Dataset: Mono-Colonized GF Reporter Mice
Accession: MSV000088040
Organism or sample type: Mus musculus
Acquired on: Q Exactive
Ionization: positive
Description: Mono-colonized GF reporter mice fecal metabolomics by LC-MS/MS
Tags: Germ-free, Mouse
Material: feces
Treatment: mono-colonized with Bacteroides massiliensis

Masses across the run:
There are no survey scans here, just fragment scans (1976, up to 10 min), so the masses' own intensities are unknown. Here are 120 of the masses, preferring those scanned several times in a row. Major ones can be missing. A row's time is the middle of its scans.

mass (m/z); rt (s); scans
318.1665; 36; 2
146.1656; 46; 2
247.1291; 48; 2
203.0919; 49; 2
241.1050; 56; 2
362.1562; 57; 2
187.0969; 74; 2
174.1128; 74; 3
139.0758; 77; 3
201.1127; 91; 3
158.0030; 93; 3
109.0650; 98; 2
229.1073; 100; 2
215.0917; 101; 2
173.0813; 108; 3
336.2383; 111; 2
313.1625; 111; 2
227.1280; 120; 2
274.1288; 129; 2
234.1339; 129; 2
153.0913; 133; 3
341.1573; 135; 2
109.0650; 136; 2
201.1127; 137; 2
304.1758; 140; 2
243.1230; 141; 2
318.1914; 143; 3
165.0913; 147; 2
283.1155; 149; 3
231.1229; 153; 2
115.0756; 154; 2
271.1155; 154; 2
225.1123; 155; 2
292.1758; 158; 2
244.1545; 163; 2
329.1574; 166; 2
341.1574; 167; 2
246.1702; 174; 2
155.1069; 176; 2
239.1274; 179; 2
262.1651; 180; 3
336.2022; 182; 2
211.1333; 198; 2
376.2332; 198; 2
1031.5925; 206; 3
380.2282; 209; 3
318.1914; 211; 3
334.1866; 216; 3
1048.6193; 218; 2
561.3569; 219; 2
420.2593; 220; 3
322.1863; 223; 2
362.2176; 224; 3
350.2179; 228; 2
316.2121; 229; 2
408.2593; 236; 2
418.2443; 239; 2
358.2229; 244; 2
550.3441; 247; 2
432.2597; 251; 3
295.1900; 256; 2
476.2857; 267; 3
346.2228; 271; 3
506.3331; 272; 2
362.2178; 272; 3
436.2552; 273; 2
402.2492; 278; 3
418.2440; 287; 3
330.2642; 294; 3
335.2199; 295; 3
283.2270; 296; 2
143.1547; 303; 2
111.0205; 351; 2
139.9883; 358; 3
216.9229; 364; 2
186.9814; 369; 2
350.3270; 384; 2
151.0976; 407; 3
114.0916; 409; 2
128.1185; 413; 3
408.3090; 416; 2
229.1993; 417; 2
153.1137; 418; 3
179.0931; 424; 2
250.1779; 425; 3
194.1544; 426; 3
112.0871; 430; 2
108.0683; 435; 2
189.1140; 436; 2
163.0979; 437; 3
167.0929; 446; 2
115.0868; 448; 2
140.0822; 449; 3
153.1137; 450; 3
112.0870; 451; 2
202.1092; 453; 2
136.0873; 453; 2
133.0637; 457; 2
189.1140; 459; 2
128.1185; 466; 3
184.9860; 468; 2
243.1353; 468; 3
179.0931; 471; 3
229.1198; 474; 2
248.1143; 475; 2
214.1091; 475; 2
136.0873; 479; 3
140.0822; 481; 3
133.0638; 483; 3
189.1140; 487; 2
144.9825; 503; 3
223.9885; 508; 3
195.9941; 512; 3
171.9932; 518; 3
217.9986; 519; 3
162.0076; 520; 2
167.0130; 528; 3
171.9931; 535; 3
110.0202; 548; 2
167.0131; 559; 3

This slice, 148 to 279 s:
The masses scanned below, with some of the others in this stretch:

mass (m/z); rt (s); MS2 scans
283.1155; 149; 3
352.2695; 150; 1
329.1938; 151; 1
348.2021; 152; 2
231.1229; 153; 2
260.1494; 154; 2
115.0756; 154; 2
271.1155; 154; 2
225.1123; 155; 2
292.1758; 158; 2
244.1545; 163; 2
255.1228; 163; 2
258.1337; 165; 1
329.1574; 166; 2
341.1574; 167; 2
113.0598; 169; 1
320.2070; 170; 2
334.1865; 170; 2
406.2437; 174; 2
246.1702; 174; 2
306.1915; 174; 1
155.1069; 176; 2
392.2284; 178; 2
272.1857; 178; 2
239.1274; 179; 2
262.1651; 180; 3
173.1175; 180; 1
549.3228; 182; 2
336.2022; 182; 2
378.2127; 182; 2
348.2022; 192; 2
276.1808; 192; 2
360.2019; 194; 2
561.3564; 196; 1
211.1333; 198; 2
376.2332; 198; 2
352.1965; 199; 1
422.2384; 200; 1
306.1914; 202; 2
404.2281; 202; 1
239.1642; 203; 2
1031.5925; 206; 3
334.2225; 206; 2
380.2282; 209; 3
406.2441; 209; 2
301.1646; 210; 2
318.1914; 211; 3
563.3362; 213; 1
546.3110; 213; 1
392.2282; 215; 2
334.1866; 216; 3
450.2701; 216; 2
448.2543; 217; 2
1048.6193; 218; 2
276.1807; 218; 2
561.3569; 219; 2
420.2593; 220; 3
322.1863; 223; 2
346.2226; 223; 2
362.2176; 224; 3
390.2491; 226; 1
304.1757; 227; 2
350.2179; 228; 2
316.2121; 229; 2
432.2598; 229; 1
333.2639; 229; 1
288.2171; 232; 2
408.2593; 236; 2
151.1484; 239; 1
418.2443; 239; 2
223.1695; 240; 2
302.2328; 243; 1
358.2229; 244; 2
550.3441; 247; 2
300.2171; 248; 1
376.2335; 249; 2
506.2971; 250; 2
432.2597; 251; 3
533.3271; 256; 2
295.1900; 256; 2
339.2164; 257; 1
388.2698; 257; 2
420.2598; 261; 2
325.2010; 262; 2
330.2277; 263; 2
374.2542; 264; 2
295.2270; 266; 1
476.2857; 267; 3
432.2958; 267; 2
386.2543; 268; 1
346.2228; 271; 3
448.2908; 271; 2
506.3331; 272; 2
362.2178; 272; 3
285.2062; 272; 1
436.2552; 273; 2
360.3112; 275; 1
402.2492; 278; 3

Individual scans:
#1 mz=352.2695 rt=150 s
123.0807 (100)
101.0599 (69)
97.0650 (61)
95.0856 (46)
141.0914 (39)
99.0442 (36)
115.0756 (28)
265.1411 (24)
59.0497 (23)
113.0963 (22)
Ranked ion formulas (unconfirmed): C17H38NO6+, score 0.77. Assuming C17H38NO6+: fragment formulas: 141.0914 C8H13O2+, 115.0756 C6H11O2+, 113.0963 C7H13O+, 101.0599 C5H9O2+, 99.0442 C5H7O2+, 97.0650 C6H9O+, 95.0856 C7H11+, 59.0497 C3H7O+.

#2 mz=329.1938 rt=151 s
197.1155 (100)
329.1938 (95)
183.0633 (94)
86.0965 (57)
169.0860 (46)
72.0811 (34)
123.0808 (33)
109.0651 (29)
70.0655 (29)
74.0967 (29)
Low-mass fragments fit 109.0651 C7H9O+, 86.0965 C5H12N+, 74.0967 C4H12N+, 72.0811 C4H10N+, 70.0655 C4H8N+. Commonly read as 86.0965 (leucine or isoleucine immonium), 70.0655 (proline immonium), though other structures fit.

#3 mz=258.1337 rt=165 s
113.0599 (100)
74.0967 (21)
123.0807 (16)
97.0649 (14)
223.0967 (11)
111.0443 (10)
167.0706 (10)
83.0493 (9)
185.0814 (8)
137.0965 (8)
Composition C12H20NO5+; not identified further.
Fragment ions: 83.0493: C5H7O+; 97.0649: C6H9O+; 111.0443: C6H7O2+; 113.0599: C6H9O2+; 137.0965: C9H13O+; 167.0706: C9H11O3+ (C3H9NO2 lost); 185.0814: C9H13O4+ (C3H7NO lost); 223.0967: C12H15O4+ (H2O + NH3 lost)

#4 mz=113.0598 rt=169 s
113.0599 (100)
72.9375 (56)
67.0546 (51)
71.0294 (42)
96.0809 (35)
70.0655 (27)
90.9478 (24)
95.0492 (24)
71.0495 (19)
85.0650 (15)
Mass differences fit H2O to 95.0492, CO to 85.0650, C2H2O to 71.0495, CH2O2 to 67.0546. Low-mass fragments fit 95.0492 C6H7O+, 85.0650 C5H9O+, 71.0495 C4H7O+, 67.0546 C5H7+.

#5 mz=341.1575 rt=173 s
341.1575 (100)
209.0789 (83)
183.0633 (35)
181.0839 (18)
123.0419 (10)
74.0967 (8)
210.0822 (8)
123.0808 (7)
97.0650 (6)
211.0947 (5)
Ion C15H26NaO7+, likely [M+Na]+ of C15H26O7; structure open.
Fragment ions: 97.0650: C6H9O+; 123.0419: C5H8NaO2+; 181.0839: C8H14NaO3+; 183.0633: C7H12NaO4+; 209.0789: C9H14NaO4+; 211.0947: C9H16NaO4+; 341.1575: C15H26NaO7+ precursor

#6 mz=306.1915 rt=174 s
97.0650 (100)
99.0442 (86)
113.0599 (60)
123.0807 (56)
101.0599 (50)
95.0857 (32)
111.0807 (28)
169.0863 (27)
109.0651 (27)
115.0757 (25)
Ion C14H28NO6+, likely [M+NH4]+ of C14H24O6; structure open.
Fragment ions: 95.0857: C7H11+; 97.0650: C6H9O+; 99.0442: C5H7O2+; 101.0599: C5H9O2+; 109.0651: C7H9O+; 111.0807: C7H11O+; 113.0599: C6H9O2+; 115.0757: C6H11O2+

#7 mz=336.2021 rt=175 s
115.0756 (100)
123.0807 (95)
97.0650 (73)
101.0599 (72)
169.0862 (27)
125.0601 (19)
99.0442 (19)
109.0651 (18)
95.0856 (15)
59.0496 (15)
Ion C15H30NO7+, likely [M+NH4]+ of C15H26O7; structure open.
Fragment ions: 59.0496: C3H7O+; 95.0856: C7H11+; 97.0650: C6H9O+; 99.0442: C5H7O2+; 101.0599: C5H9O2+; 109.0651: C7H9O+; 115.0756: C6H11O2+; 125.0601: C7H9O2+; 169.0862: C9H13O3+

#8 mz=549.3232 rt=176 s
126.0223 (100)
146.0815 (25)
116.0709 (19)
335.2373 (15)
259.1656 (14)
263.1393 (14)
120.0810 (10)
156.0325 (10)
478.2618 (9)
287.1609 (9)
Best ion formula, uncertain: C26H49N2O8S+. This scan alone may not settle the call.
Fragment ions: 116.0709: C5H10NO2+; 120.0810: C8H10N+; 126.0223: C2H8NO3S+; 146.0815: C6H12NO3+; 156.0325: C3H10NO4S+; 259.1656: C12H23N2O4+; 263.1393: C14H19N2O3+; 287.1609: C13H23N2O5+; 478.2618: C26H40NO5S+

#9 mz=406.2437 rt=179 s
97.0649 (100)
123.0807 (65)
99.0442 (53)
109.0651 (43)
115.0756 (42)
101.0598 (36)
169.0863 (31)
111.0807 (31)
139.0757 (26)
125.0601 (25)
Ion C19H36NO8+, likely [M+NH4]+ of C19H32O8; structure open.
Fragment ions: 97.0649: C6H9O+; 99.0442: C5H7O2+; 101.0598: C5H9O2+; 109.0651: C7H9O+; 111.0807: C7H11O+; 115.0756: C6H11O2+; 125.0601: C7H9O2+; 139.0757: C8H11O2+; 169.0863: C9H13O3+

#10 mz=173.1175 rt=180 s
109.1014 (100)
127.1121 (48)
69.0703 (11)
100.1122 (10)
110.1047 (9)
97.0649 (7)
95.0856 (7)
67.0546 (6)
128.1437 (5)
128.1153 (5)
Composition C9H17O3+; not identified further.
Fragment ions: 67.0546: C5H7+; 69.0703: C5H9+; 95.0856: C7H11+ (C2H6O3 lost); 97.0649: C6H9O+ (C3H8O2 lost); 109.1014: C8H13+ (CH2O2 + H2O lost); 127.1121: C8H15O+ (CH2O2 lost)

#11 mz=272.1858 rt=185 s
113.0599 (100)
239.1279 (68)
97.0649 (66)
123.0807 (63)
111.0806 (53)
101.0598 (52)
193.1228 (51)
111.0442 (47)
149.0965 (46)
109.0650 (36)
Best ion formula, uncertain: C14H26NO4+. Another ion of the same compound would help confirm this.
Fragment ions: 97.0649: C6H9O+; 101.0598: C5H9O2+; 109.0650: C7H9O+; 111.0442: C6H7O2+; 111.0806: C7H11O+; 113.0599: C6H9O2+; 149.0965: C10H13O+; 193.1228: C12H17O2+

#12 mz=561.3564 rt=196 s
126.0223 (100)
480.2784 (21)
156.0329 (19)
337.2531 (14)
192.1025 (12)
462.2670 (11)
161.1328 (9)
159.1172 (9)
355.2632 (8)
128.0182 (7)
Ion C28H53N2O7S+, likely [M+NH4]+ of C28H49NO7S; structure open. Likely class: Steroids and steroid derivatives. This scan alone may not settle the call.
Fragment ions: 126.0223: C2H8NO3S+; 128.0182: CH6NO6+; 156.0329: C3H10NO4S+; 159.1172: C12H15+; 161.1328: C12H17+; 192.1025: C11H14NO2+; 337.2531: C16H37N2O3S+; 462.2670: C26H40NO4S+; 480.2784: C26H42NO5S+
Ranked candidates for C28H49NO7S [M+NH4]+: CCC1C(O)C2C3CCC(C(C)CCC(=O)NCCS(=O)(=O)O)C3(C)CC(O)C2C2(C)CCC(O)CC12 (0.15); CCOC1CC2CC(O)CCC2(C)C2CC(O)C3(C)C(C(C)CCC(=O)NCCS(=O)(=O)O)CCC3C12 (in silico) (0.04); CCOC1CCC2(C)C(C1)CC(O)C1C2CC(O)C2(C)C(C(C)CCC(=O)NCCS(=O)(=O)O)CCC12 (in silico) (0.04); not listed (0.77)

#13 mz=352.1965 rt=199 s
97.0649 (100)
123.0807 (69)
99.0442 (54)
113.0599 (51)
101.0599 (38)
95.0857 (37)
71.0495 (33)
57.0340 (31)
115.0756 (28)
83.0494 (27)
Ion C15H30NO8+, likely [M+NH4]+ of C15H26O8; structure open.
Fragment ions: 57.0340: C3H5O+; 71.0495: C4H7O+; 83.0494: C5H7O+; 95.0857: C7H11+; 97.0649: C6H9O+; 99.0442: C5H7O2+; 101.0599: C5H9O2+; 113.0599: C6H9O2+; 115.0756: C6H11O2+

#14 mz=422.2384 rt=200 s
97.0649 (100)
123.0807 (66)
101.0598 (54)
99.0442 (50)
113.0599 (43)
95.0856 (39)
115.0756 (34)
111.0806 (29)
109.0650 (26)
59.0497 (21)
Ion C19H36NO9+, likely [M+NH4]+ of C19H32O9; structure open.
Fragment ions: 59.0497: C3H7O+; 95.0856: C7H11+; 97.0649: C6H9O+; 99.0442: C5H7O2+; 101.0598: C5H9O2+; 109.0650: C7H9O+; 111.0806: C7H11O+; 113.0599: C6H9O2+; 115.0756: C6H11O2+

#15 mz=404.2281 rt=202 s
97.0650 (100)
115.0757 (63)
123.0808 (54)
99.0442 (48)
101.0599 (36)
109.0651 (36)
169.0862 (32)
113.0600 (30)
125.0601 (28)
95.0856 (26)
Composition C19H34NO8+; not identified further.
Fragment ions: 95.0856: C7H11+; 97.0650: C6H9O+; 99.0442: C5H7O2+; 101.0599: C5H9O2+; 109.0651: C7H9O+; 113.0600: C6H9O2+; 115.0757: C6H11O2+; 125.0601: C7H9O2+; 169.0862: C9H13O3+

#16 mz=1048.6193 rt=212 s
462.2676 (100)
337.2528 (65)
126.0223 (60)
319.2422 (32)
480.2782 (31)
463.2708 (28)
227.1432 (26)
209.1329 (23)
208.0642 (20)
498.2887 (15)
Tentatively taurohyocholic acid, CC(CCC(=O)NCCS(=O)(=O)O)C1CCC2C3C(O)C(O)C4CC(O)CCC4(C)C3CCC12C or a related isomer (C26H45NO7S, [2M+NH4]+). Likely class: Steroids and steroid derivatives. Another ion of the same compound would help confirm this.
Fragment ions: 126.0223: C2H8NO3S+; 208.0642: C7H14NO4S+; 227.1432: C16H19O+; 480.2782: C26H42NO5S+

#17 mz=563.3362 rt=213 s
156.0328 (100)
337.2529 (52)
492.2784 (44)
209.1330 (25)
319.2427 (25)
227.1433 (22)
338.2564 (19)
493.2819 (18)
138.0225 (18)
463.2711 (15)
Tentatively CC(CCC(=O)NC(CO)CS(=O)(=O)O)C1CCC2C3C(O)CC4CC(O)CCC4(C)C3CC(O)C12C (C27H47NO8S, [M+NH4]+).
Fragment ions: 138.0225: C3H8NO3S+; 156.0328: C3H10NO4S+; 227.1433: C16H19O+; 492.2784: C27H42NO5S+
Ranked candidates for C27H47NO8S [M+NH4]+: CC(CCC(=O)NC(CO)CS(=O)(=O)O)C1CCC2C3C(O)CC4CC(O)CCC4(C)C3CC(O)C12C (0.69); not listed (0.31)

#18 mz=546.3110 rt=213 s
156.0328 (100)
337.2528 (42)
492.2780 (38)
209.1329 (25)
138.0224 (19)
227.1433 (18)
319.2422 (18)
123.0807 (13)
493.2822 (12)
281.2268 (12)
Comes out with scan 17, and together they fit one molecule, C27H47NO8S, as [M+NH4]+ there and [M+H]+ here. So this ion is probably C27H48NO8S+.
Fragment ions: 138.0224: C3H8NO3S+; 156.0328: C3H10NO4S+; 209.1329: C16H17+; 227.1433: C16H19O+; 281.2268: C21H29+; 319.2422: C24H31+; 337.2528: C24H33O+; 492.2780: C27H42NO5S+ (3 H2O lost)
Ranked candidates for C27H47NO8S [M+H]+: CC(CCC(=O)NC(CO)CS(=O)(=O)O)C1CCC2C3C(O)CC4CC(O)CCC4(C)C3CC(O)C12C (0.45); CC(CCC(=O)NCC(O)CS(=O)(=O)O)C1CCC2C3C(O)CC4CC(O)CCC4(C)C3CC(O)C12C (in silico) (0.07); not listed (0.48)

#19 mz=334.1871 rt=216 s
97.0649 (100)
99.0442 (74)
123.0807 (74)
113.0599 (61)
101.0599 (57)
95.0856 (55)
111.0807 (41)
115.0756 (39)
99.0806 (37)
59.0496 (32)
Ion C15H28NO7+, likely [M+NH4]+ of C15H24O7; structure open.
Fragment ions: 59.0496: C3H7O+; 95.0856: C7H11+; 97.0649: C6H9O+; 99.0442: C5H7O2+; 99.0806: C6H11O+; 101.0599: C5H9O2+; 111.0807: C7H11O+; 113.0599: C6H9O2+; 115.0756: C6H11O2+

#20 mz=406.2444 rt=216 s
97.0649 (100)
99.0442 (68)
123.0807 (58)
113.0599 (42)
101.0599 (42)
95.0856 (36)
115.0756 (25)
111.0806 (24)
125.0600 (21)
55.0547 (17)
Ion C19H36NO8+, likely [M+NH4]+ of C19H32O8; structure open.
Fragment ions: 55.0547: C4H7+; 95.0856: C7H11+; 97.0649: C6H9O+; 99.0442: C5H7O2+; 101.0599: C5H9O2+; 111.0806: C7H11O+; 113.0599: C6H9O2+; 115.0756: C6H11O2+; 125.0600: C7H9O2+

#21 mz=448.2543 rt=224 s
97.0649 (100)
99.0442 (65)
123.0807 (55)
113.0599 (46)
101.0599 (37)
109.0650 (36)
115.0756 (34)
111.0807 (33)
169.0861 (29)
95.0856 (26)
Ion C21H38NO9+, likely [M+NH4]+ of C21H34O9; structure open. This scan alone may not settle the call.
Fragment ions: 95.0856: C7H11+; 97.0649: C6H9O+; 99.0442: C5H7O2+; 101.0599: C5H9O2+; 109.0650: C7H9O+; 111.0807: C7H11O+; 113.0599: C6H9O2+; 115.0756: C6H11O2+; 169.0861: C9H13O3+

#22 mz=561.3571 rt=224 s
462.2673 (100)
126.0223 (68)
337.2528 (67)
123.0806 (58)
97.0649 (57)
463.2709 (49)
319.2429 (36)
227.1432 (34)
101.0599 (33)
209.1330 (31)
Best ion formula, uncertain: C28H53N2O7S+. This scan alone may not settle the call.
Fragment ions: 97.0649: C6H9O+; 101.0599: C5H9O2+; 126.0223: C2H8NO3S+; 227.1432: C16H19O+; 319.2429: C16H35N2O2S+; 337.2528: C16H37N2O3S+; 462.2673: C26H40NO4S+

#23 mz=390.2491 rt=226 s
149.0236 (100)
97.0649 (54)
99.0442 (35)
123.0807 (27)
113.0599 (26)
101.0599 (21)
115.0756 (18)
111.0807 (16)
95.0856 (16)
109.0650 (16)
Best ion formula, uncertain: C19H36NO7+. This scan alone may not settle the call.
Fragment ions: 95.0856: C7H11+; 97.0649: C6H9O+; 99.0442: C5H7O2+; 101.0599: C5H9O2+; 109.0650: C7H9O+; 111.0807: C7H11O+; 113.0599: C6H9O2+; 115.0756: C6H11O2+; 149.0236: C8H5O3+

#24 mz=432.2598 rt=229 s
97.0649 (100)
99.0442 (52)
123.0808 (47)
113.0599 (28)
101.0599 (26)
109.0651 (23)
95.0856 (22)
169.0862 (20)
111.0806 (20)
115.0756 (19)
Ion C21H38NO8+, likely [M+NH4]+ of C21H34O8; structure open.
Fragment ions: 95.0856: C7H11+; 97.0649: C6H9O+; 99.0442: C5H7O2+; 101.0599: C5H9O2+; 109.0651: C7H9O+; 111.0806: C7H11O+; 113.0599: C6H9O2+; 115.0756: C6H11O2+; 169.0862: C9H13O3+

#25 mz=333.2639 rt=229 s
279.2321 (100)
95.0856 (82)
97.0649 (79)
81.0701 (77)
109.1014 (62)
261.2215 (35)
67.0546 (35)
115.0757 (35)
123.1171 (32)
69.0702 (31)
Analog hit: 8-hydroxy-8-(3-octyloxiran-2-yl)octanoic acid | CCCCCCCCC1OC1C(O)CCCCCCC(=O)O | [M+H]+ | delta +18.0106 | +H2O. Ion formula C18H37O5+. The formula is firmer than the structure.
Fragment ions: 81.0701: C6H9+; 95.0856: C7H11+; 97.0649: C6H9O+; 109.1014: C8H13+; 115.0757: C6H11O2+; 123.1171: C9H15+; 261.2215: C18H29O+; 279.2321: C18H31O2+ (3 H2O lost)

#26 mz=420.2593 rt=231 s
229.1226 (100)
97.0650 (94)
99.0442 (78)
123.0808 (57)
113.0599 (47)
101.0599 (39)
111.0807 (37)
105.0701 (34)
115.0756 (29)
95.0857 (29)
Ion C20H38NO8+, likely [M+NH4]+ of C20H34O8; structure open.
Fragment ions: 95.0857: C7H11+; 97.0650: C6H9O+; 99.0442: C5H7O2+; 101.0599: C5H9O2+; 105.0701: C8H9+; 111.0807: C7H11O+; 113.0599: C6H9O2+; 115.0756: C6H11O2+; 229.1226: C15H17O2+

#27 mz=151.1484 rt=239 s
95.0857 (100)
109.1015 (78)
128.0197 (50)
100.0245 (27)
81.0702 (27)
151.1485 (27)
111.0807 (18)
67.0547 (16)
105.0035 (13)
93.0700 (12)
Composition C11H19+; not identified further.
Fragment ions: 67.0547: C5H7+ (C6H12 lost); 81.0702: C6H9+ (C5H10 lost); 93.0700: C7H9+ (C4H10 lost); 95.0857: C7H11+ (C4H8 lost); 109.1015: C8H13+ (C3H6 lost); 151.1485: C11H19+ precursor

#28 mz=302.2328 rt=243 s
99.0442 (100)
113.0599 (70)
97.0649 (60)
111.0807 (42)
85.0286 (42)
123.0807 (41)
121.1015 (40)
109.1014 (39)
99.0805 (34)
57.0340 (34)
Best ion formula, uncertain: C16H32NO4+.
Fragment ions: 57.0340: C3H5O+; 85.0286: C4H5O2+; 97.0649: C6H9O+; 99.0442: C5H7O2+; 99.0805: C6H11O+; 109.1014: C8H13+; 111.0807: C7H11O+; 113.0599: C6H9O2+

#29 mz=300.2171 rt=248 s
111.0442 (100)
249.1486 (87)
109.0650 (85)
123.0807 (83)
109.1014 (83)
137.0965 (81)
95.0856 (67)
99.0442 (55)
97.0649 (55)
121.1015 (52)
Best ion formula, uncertain: C16H30NO4+.
Fragment ions: 95.0856: C7H11+; 97.0649: C6H9O+; 99.0442: C5H7O2+; 109.0650: C7H9O+; 109.1014: C8H13+; 111.0442: C6H7O2+; 137.0965: C9H13O+

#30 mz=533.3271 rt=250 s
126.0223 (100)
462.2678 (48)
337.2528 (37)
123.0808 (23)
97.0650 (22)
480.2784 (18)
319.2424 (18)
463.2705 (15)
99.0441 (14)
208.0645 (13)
Tentative: Taurocholic acid (C26H45NO7S, [M+NH4]+), CC(CCC(=O)NCCS(=O)(=O)O)C1CCC2C3C(O)CC4CC(O)CCC4(C)C3CC(O)C12C, or a close isomer. The isomer taurohyocholic acid (CC(CCC(=O)NCCS(=O)(=O)O)C1CCC2C3C(O)C(O)C4CC(O)CCC4(C)C3CCC12C) fits about as well.
Fragment ions: 126.0223: C2H8NO3S+; 208.0645: C7H14NO4S+; 462.2678: C26H40NO4S+; 480.2784: C26H42NO5S+ (2 H2O + NH3 lost)

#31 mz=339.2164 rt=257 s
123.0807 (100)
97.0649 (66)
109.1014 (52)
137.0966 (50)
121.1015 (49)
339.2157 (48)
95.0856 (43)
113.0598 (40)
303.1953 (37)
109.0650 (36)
Precursor ion composition C19H31O5+; no structure assigned.
Fragment ions: 95.0856: C7H11+; 97.0649: C6H9O+; 109.0650: C7H9O+; 109.1014: C8H13+; 113.0598: C6H9O2+; 137.0966: C9H13O+; 303.1953: C19H27O3+ (2 H2O lost); 339.2157: C19H31O5+ precursor

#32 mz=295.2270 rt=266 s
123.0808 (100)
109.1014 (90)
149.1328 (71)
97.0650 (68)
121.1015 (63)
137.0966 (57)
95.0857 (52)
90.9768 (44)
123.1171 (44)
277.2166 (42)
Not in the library, but it fragments like FA 18:4 offset by +18.0106 = +H2O. That gives C18H31O3+. Treat the relationship as a lead only.
Fragment ions: 95.0857: C7H11+; 97.0650: C6H9O+; 109.1014: C8H13+; 123.1171: C9H15+; 137.0966: C9H13O+; 149.1328: C11H17+; 277.2166: C18H29O2+ (H2O lost)

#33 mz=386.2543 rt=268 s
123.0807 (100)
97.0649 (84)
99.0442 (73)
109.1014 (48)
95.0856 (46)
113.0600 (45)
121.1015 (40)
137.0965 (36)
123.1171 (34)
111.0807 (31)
Best ion formula, uncertain: C20H36NO6+.
Fragment ions: 95.0856: C7H11+; 97.0649: C6H9O+; 99.0442: C5H7O2+; 109.1014: C8H13+; 111.0807: C7H11O+; 113.0600: C6H9O2+; 123.1171: C9H15+; 137.0965: C9H13O+

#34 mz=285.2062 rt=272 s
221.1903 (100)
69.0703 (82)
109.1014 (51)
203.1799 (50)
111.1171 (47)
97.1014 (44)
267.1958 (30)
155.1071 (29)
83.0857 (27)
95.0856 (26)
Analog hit: Dodecanedioic acid | O=C(O)CCCCCCCCCCC(=O)O | [M+H]+ | delta +54.0470 | +C4H6. That gives C16H28O4 ([M+H]+). The formula is firmer than the structure.
Fragment ions: 69.0703: C5H9+; 83.0857: C6H11+; 95.0856: C7H11+; 97.1014: C7H13+; 109.1014: C8H13+; 111.1171: C8H15+; 155.1071: C9H15O2+; 203.1799: C15H23+; 221.1903: C15H25O+ (CH2O2 + H2O lost); 267.1958: C16H27O3+ (H2O lost)

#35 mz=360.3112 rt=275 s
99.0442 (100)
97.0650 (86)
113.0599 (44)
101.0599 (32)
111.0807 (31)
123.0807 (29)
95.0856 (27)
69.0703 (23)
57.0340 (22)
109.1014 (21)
Ion C20H42NO4+, likely [M+NH4]+ of C20H38O4; structure open.
Fragment ions: 57.0340: C3H5O+; 69.0703: C5H9+; 95.0856: C7H11+; 97.0650: C6H9O+; 99.0442: C5H7O2+; 101.0599: C5H9O2+; 109.1014: C8H13+; 111.0807: C7H11O+; 113.0599: C6H9O2+

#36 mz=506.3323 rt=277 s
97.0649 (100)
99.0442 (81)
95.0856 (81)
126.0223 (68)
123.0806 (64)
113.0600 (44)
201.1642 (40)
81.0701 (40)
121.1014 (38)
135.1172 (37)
Formula C25H44O9 ([M+NH4]+), rings plus double bonds: 4. No structure assigned.
Fragment ions: 81.0701: C6H9+; 95.0856: C7H11+; 97.0649: C6H9O+; 99.0442: C5H7O2+; 113.0600: C6H9O2+; 135.1172: C10H15+; 201.1642: C15H21+

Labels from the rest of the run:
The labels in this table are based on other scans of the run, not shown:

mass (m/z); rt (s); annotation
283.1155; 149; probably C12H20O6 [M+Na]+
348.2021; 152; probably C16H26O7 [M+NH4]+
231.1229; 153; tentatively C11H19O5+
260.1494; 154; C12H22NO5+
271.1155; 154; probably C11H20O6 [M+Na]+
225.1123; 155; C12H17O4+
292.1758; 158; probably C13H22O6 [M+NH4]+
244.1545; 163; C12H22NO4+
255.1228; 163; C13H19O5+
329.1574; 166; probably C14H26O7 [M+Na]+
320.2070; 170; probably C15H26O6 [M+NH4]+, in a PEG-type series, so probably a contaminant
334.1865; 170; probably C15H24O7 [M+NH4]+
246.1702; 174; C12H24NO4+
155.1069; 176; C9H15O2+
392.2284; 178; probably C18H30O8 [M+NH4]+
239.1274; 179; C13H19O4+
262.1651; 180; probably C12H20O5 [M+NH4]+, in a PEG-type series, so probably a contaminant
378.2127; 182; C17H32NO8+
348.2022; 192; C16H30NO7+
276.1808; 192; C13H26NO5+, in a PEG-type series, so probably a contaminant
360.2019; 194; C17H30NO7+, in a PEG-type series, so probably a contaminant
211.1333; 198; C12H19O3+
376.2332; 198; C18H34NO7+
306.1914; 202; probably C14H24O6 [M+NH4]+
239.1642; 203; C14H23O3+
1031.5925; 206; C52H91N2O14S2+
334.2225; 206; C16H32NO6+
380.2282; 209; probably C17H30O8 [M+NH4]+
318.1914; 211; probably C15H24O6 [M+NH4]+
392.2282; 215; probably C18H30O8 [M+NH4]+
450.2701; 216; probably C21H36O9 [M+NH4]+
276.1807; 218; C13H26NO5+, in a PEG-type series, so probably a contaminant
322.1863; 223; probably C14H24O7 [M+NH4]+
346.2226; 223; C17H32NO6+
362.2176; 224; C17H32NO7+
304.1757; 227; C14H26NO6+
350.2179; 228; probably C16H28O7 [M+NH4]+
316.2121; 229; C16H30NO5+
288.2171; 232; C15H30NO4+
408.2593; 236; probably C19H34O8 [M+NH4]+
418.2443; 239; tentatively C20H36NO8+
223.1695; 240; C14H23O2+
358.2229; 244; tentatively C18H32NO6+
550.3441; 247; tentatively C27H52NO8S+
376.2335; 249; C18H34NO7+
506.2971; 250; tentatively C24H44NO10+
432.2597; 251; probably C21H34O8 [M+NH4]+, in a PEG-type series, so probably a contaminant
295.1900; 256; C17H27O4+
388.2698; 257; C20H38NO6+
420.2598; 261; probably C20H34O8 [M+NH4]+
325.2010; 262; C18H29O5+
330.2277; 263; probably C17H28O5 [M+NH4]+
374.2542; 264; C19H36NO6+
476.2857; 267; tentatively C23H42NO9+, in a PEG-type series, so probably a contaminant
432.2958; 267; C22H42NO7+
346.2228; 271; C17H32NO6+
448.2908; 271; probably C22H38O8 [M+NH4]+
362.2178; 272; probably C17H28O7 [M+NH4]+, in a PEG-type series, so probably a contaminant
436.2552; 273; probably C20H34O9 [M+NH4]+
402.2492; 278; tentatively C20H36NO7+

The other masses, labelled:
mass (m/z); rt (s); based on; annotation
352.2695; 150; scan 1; unknown
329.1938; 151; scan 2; unknown
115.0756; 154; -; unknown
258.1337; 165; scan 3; C12H20NO5+
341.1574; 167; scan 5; probably C15H26O7 [M+Na]+
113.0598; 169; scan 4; unknown
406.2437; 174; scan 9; probably C19H32O8 [M+NH4]+, in a PEG-type series, so probably a contaminant
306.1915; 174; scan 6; probably C14H24O6 [M+NH4]+, in a PEG-type series, so probably a contaminant
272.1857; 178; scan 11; tentatively C14H26NO4+
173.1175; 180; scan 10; C9H17O3+
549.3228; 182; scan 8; tentatively C26H49N2O8S+
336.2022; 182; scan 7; probably C15H26O7 [M+NH4]+
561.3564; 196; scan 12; probably C28H49NO7S [M+NH4]+
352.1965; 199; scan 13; probably C15H26O8 [M+NH4]+
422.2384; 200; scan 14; probably C19H32O9 [M+NH4]+
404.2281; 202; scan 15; C19H34NO8+, in a PEG-type series, so probably a contaminant
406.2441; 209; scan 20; probably C19H32O8 [M+NH4]+
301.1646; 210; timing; probably [M+H]+ of the molecule that gives 318.1914 (C15H24O6)
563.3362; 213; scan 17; tentatively CC(CCC(=O)NC(CO)CS(=O)(=O)O)C1CCC2C3C(O)CC4CC(O)CCC4(C)C3CC(O)C12C, C27H47NO8S [M+NH4]+
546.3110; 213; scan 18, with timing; probably [M+H]+ of the molecule that gives 563.3362 (C27H47NO8S)
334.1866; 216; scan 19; probably C15H24O7 [M+NH4]+
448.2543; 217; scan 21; probably C21H34O9 [M+NH4]+, in a PEG-type series, so probably a contaminant
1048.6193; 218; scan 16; tentatively taurohyocholic acid or an isomer, C26H45NO7S [2M+NH4]+
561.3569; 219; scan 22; tentatively C28H53N2O7S+
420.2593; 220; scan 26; probably C20H34O8 [M+NH4]+
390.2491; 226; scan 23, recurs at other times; tentatively C19H36NO7+ (perhaps background, or a peak's tail)
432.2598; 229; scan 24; probably C21H34O8 [M+NH4]+, in a PEG-type series, so probably a contaminant
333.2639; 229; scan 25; C18H37O5+
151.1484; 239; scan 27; C11H19+
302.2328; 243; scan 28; tentatively C16H32NO4+
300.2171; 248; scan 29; tentatively C16H30NO4+
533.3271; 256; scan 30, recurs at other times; tentatively Taurocholic acid or an isomer, C26H45NO7S [M+NH4]+ (perhaps background, or a peak's tail)
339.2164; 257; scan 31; C19H31O5+
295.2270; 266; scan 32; C18H31O3+
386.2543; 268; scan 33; tentatively C20H36NO6+
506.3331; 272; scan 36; probably C25H44O9 [M+NH4]+
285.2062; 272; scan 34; probably C16H28O4 [M+H]+
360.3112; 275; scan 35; probably C20H38O4 [M+NH4]+

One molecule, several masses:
- At 211 s, 2 masses probably come from one molecule, C15H24O6: 318.1914 [M+NH4]+ and 301.1646 [M+H]+.
- At 213 s, 2 masses probably come from one molecule, tentatively CC(CCC(=O)NC(CO)CS(=O)(=O)O)C1CCC2C3C(O)CC4CC(O)CCC4(C)C3CC(O)C12C (C27H47NO8S): 563.3362 [M+NH4]+ and 546.3110 [M+H]+.